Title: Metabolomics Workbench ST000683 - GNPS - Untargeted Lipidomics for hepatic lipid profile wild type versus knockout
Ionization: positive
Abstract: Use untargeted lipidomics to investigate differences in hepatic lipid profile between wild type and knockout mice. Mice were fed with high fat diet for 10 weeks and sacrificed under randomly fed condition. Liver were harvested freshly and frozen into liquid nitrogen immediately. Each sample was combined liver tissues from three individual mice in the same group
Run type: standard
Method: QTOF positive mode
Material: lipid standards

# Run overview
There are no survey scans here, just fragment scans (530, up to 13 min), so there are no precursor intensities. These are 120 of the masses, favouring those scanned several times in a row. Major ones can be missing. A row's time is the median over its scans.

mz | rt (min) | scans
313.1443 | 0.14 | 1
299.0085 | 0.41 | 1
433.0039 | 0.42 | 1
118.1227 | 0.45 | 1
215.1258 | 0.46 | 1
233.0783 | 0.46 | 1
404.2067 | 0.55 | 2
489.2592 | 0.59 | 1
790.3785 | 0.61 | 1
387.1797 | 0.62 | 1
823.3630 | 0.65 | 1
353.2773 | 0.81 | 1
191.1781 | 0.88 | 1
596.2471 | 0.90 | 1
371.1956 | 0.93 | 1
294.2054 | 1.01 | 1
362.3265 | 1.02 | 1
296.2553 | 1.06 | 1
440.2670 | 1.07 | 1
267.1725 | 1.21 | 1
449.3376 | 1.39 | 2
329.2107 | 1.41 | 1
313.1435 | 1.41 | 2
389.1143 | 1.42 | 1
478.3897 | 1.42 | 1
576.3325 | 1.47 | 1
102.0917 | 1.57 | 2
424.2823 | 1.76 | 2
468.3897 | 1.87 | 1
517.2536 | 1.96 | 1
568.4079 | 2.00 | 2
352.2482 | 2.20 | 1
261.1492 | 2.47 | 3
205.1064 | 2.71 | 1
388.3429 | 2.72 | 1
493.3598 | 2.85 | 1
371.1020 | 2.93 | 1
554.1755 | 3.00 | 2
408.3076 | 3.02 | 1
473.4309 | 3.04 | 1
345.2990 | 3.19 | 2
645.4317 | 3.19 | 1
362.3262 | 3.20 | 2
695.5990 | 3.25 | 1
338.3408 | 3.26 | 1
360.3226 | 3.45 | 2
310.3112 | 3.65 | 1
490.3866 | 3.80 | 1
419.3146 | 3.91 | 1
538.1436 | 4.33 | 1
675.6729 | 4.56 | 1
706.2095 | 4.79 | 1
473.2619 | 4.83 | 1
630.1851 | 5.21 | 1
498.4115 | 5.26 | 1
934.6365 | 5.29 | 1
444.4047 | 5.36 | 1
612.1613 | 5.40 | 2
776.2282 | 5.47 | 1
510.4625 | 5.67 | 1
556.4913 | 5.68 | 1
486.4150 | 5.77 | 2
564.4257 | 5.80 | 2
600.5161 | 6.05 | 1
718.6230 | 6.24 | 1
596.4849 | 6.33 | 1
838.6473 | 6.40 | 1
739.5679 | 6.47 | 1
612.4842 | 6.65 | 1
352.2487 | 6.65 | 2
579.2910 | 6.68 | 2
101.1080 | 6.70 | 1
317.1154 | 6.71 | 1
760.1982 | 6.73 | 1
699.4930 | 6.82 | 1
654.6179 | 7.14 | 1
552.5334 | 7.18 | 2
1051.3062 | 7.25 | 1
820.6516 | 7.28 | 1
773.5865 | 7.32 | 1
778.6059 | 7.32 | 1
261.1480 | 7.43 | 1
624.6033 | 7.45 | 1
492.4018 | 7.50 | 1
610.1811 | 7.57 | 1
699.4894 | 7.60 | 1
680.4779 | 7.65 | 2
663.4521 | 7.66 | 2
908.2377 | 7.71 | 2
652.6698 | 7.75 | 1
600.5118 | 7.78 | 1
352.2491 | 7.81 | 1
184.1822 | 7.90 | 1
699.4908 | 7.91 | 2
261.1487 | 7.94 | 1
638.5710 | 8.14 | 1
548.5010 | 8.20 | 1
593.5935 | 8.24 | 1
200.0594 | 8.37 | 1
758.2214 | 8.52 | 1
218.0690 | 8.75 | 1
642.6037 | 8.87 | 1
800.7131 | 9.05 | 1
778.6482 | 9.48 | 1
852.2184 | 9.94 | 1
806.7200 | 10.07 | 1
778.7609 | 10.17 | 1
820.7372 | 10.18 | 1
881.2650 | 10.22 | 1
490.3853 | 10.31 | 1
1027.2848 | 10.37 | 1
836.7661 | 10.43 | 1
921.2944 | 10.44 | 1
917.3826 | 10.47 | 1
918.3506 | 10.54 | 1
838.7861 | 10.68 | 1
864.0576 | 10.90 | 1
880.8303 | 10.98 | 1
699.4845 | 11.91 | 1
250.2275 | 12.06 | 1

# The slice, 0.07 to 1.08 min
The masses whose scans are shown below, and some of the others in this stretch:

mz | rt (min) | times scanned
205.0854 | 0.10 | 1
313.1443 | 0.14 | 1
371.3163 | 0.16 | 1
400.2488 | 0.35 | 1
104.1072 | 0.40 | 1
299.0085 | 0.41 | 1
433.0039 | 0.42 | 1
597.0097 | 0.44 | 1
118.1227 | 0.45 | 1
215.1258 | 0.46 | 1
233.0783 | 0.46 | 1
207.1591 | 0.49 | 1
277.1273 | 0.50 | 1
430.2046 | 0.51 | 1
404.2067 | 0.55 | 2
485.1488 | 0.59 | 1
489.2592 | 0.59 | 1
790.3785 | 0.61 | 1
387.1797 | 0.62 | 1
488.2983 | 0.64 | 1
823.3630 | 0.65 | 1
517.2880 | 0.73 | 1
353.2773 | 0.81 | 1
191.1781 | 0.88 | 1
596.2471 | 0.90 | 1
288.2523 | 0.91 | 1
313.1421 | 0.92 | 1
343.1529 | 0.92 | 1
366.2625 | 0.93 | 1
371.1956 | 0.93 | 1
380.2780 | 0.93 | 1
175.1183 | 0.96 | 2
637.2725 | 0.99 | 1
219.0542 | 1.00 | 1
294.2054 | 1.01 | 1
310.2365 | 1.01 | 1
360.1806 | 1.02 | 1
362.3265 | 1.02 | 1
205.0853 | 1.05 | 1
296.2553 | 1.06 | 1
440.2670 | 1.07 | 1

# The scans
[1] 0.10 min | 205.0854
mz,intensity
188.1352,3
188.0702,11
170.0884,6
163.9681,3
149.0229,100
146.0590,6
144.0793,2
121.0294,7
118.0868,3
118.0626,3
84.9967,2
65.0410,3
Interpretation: Ion formula probably C12H13O3+. This spectrum alone may not be enough to confirm it.
Assigned peaks: 149.0229: C8H5O3+
Candidates for C12H14O4 [M+H-H2O]+, with the chance of each: 36% Monobutyl phthalate, CCCCOC(=O)c1ccccc1C(=O)O | 64% something else

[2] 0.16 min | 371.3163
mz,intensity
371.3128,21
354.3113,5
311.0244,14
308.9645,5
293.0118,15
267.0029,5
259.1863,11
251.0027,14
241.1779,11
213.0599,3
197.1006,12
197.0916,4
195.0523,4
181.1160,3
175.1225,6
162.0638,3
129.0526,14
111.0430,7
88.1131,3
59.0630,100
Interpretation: Ion formula probably C22H43O4+. This spectrum alone may not be enough to confirm it.

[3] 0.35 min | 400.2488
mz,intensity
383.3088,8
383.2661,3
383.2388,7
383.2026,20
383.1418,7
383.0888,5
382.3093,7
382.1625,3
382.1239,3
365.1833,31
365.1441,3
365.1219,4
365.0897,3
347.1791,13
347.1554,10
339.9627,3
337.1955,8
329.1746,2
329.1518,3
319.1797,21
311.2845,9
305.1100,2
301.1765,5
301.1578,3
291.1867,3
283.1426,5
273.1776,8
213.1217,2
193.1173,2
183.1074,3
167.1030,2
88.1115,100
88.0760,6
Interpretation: Low-mass fragments fit 88.1115 C5H14N+, 88.0760 C4H10NO+.

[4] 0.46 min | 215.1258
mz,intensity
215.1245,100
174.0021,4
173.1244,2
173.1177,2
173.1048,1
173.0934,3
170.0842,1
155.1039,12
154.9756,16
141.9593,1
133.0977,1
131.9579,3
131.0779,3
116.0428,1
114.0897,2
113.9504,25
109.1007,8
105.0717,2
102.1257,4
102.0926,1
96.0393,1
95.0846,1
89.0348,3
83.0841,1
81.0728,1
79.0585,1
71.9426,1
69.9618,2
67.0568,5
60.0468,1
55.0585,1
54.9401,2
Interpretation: Losses from the precursor: C2H4O2 to 155.1039. Low-mass fragments fit 109.1007 C8H13+.

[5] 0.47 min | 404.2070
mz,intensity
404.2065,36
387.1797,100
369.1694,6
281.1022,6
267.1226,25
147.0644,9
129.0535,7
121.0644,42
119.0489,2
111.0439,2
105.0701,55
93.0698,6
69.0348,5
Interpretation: C22H30NO6+; most likely C22H26O6 as [M+NH4]+. No structure assigned.
Assigned peaks: 93.0698: C7H9+ | 105.0701: C8H9+ | 121.0644: C8H9O+ | 129.0535: C6H9O3+ | 147.0644: C6H11O4+ | 267.1226: C14H19O5+ | 281.1022: C14H17O6+ | 369.1694: C22H25O5+ | 387.1797: C22H27O6+ | 404.2065: C22H30NO6+ precursor
Candidates for C22H26O6 [M+NH4]+, with the chance of each: 47% Cc1ccc(C2OC3COC(c4ccc(C)cc4)OC3C(C(O)CO)O2)cc1 | 6% Cc1cccc(C2OC3COC(c4cccc(C)c4)OC3C(C(O)CO)O2)c1 | 5% Cc1ccccc1C1OC2COC(c3ccccc3C)OC2C(C(O)CO)O1 | 4% Cc1ccc(C2OCC(C3OC(c4ccc(C)cc4)OC3C(O)CO)O2)cc1 | 38% something else

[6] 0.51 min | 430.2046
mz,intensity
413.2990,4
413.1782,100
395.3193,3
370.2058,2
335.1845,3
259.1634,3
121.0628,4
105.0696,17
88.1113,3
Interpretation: Losses from the precursor: NH3 to 413.1782. Low-mass fragments fit 105.0696 C8H9+.

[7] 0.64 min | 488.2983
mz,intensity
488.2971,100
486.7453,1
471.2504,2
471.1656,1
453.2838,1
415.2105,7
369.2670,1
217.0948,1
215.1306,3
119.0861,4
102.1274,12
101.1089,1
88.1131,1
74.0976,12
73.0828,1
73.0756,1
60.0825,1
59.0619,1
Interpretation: Low-mass fragments fit 119.0861 C9H11+, 102.1274 C6H16N+, 88.1131 C5H14N+.

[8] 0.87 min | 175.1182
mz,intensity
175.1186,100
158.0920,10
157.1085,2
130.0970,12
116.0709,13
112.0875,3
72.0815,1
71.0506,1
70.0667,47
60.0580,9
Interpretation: Level 2: Arginine | C6H14N4O2 | [M+H]+ | OC(=O)C(N)CCCNC(=N)N. Compound class: Carboxylic acids and derivatives.
Assigned peaks: 72.0815: C4H10N+ | 112.0875: C5H10N3+ | 116.0709: C5H10NO2+ from *CCCC(N)C(=O)O | 130.0970: C5H12N3O+ | 157.1085: C6H13N4O+ | 158.0920: C6H12N3O2+ | 175.1186: C6H15N4O2+ precursor

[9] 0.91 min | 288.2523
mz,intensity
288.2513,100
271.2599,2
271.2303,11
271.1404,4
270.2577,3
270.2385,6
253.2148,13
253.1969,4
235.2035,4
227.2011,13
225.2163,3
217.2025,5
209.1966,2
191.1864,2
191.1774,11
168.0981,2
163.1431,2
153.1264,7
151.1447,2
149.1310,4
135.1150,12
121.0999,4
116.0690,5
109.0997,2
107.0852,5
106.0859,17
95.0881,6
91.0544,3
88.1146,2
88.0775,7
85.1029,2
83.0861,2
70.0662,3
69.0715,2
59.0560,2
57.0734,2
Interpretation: Tentatively Lauryl diethanolamide, CCCCCCCCCCCC(=O)N(CCO)CCO or a related isomer (C16H33NO3, [M+H]+).

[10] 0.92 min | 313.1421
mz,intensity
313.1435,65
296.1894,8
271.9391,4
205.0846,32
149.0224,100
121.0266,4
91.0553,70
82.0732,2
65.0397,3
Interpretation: Tentatively Benzyl butyl phthalate, CCCCOC(=O)c1ccccc1C(=O)OCc1ccccc1 or a related isomer (C19H20O4, [M+H]+). This spectrum alone may not be enough to confirm it.
Assigned peaks: 149.0224: C8H5O3+ | 205.0846: C12H13O3+ | 313.1435: C19H21O4+ precursor

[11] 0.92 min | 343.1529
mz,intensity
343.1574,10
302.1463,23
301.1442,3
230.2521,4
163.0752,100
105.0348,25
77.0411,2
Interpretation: Ion formula probably C20H23O5+. This spectrum alone may not be enough to confirm it.
Assigned peaks: 163.0752: C10H11O2+ | 343.1574: C20H23O5+ precursor
Candidates for C20H22O5 [M+H]+, with the chance of each: 21% Di(propylene glycol) dibenzoate, CC(COCC(C)OC(=O)c1ccccc1)OC(=O)c1ccccc1 | 9% 2-(2-benzoyloxypropoxy)propyl benzoate, CC(COC(=O)c1ccccc1)OCC(C)OC(=O)c1ccccc1 | 5% 3-(3-benzoyloxypropoxy)propyl benzoate, O=C(OCCCOCCCOC(=O)c1ccccc1)c1ccccc1 | 65% something else

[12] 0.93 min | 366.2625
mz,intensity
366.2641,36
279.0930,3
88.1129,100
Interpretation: Ion formula probably C21H36NO4+.
Assigned peaks: 88.1129: C5H14N+ | 366.2641: C21H36NO4+ precursor
Candidates for C21H35NO4 [M+H]+, with the chance of each: 7% CCCCCCCCCCCCNC(Cc1ccc(O)c(O)c1)C(=O)O | 93% something else

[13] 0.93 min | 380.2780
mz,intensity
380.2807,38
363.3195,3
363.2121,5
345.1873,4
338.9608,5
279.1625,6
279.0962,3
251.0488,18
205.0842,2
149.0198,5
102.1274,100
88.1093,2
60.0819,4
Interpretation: Low-mass fragments fit 102.1274 C6H16N+. Tentative formulas, best first: C22H38NO4+, score 0.14.

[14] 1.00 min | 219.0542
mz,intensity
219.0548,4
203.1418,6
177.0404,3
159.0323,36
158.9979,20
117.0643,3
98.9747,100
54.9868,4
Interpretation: Likely metal adduct ion.

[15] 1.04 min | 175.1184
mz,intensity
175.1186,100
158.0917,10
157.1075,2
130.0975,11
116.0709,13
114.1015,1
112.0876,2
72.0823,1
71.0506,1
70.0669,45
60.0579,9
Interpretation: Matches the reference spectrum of Arginine. Formula C6H14N4O2, ion [M+H]+, structure N=C(N)NCCCC(N)C(=O)O. Stereochemistry is not determined.
Assigned peaks: 112.0876: C5H10N3+ | 114.1015: C5H12N3+ | 116.0709: C5H10NO2+ from *CCCC(N)C(=O)O | 130.0975: C5H12N3O+ | 157.1075: C6H13N4O+ | 158.0917: C6H12N3O2+ | 175.1186: C6H15N4O2+ precursor

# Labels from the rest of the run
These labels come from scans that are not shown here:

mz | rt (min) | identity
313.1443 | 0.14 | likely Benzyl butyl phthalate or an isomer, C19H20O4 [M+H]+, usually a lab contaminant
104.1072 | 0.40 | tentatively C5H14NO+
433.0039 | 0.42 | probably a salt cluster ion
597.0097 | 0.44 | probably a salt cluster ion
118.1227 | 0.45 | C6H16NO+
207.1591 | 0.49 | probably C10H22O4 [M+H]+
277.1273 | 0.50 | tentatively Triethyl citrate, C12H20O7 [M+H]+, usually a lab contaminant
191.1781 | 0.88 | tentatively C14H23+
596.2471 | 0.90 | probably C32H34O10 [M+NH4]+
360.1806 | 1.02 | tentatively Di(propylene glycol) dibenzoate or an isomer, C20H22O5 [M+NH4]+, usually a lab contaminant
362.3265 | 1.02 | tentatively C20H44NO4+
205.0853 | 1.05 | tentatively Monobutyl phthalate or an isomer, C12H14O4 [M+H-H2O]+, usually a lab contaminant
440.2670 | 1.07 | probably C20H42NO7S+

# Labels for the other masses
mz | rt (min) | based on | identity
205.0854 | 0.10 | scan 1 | tentatively C12H13O3+
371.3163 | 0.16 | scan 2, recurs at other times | tentatively C22H43O4+ (perhaps background, or a peak's tail)
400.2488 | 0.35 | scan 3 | unknown
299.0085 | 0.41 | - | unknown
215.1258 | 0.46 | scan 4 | unknown
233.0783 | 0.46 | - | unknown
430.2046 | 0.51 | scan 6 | unknown
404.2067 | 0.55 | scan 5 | probably C22H26O6 [M+NH4]+
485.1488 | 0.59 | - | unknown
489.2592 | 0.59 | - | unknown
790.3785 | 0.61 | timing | probably [2M+NH4]+ of the molecule that gives 404.2067 (C22H26O6)
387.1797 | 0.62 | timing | probably [M+H]+ of the molecule that gives 404.2067 (C22H26O6)
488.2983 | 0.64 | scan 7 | unknown
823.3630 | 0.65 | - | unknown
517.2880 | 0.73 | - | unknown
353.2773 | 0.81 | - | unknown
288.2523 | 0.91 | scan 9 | tentatively Lauryl diethanolamide or an isomer, C16H33NO3 [M+H]+, usually a lab contaminant
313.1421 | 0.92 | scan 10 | tentatively Benzyl butyl phthalate or an isomer, C19H20O4 [M+H]+, usually a lab contaminant
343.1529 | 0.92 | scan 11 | tentatively C20H23O5+
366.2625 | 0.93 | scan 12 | tentatively C21H36NO4+
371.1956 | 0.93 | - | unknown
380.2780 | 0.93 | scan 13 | unknown
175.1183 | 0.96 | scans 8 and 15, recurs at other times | putatively Arginine, C6H14N4O2 [M+H]+ (perhaps background, or a peak's tail)
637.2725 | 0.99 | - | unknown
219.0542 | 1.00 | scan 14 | probably a metal adduct ion
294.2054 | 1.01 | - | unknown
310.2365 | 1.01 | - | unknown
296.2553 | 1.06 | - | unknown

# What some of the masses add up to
- At 0.55 min, 3 masses probably come from one molecule, C22H26O6: 404.2067 [M+NH4]+, 387.1797 [M+H]+ and 790.3785 [2M+NH4]+.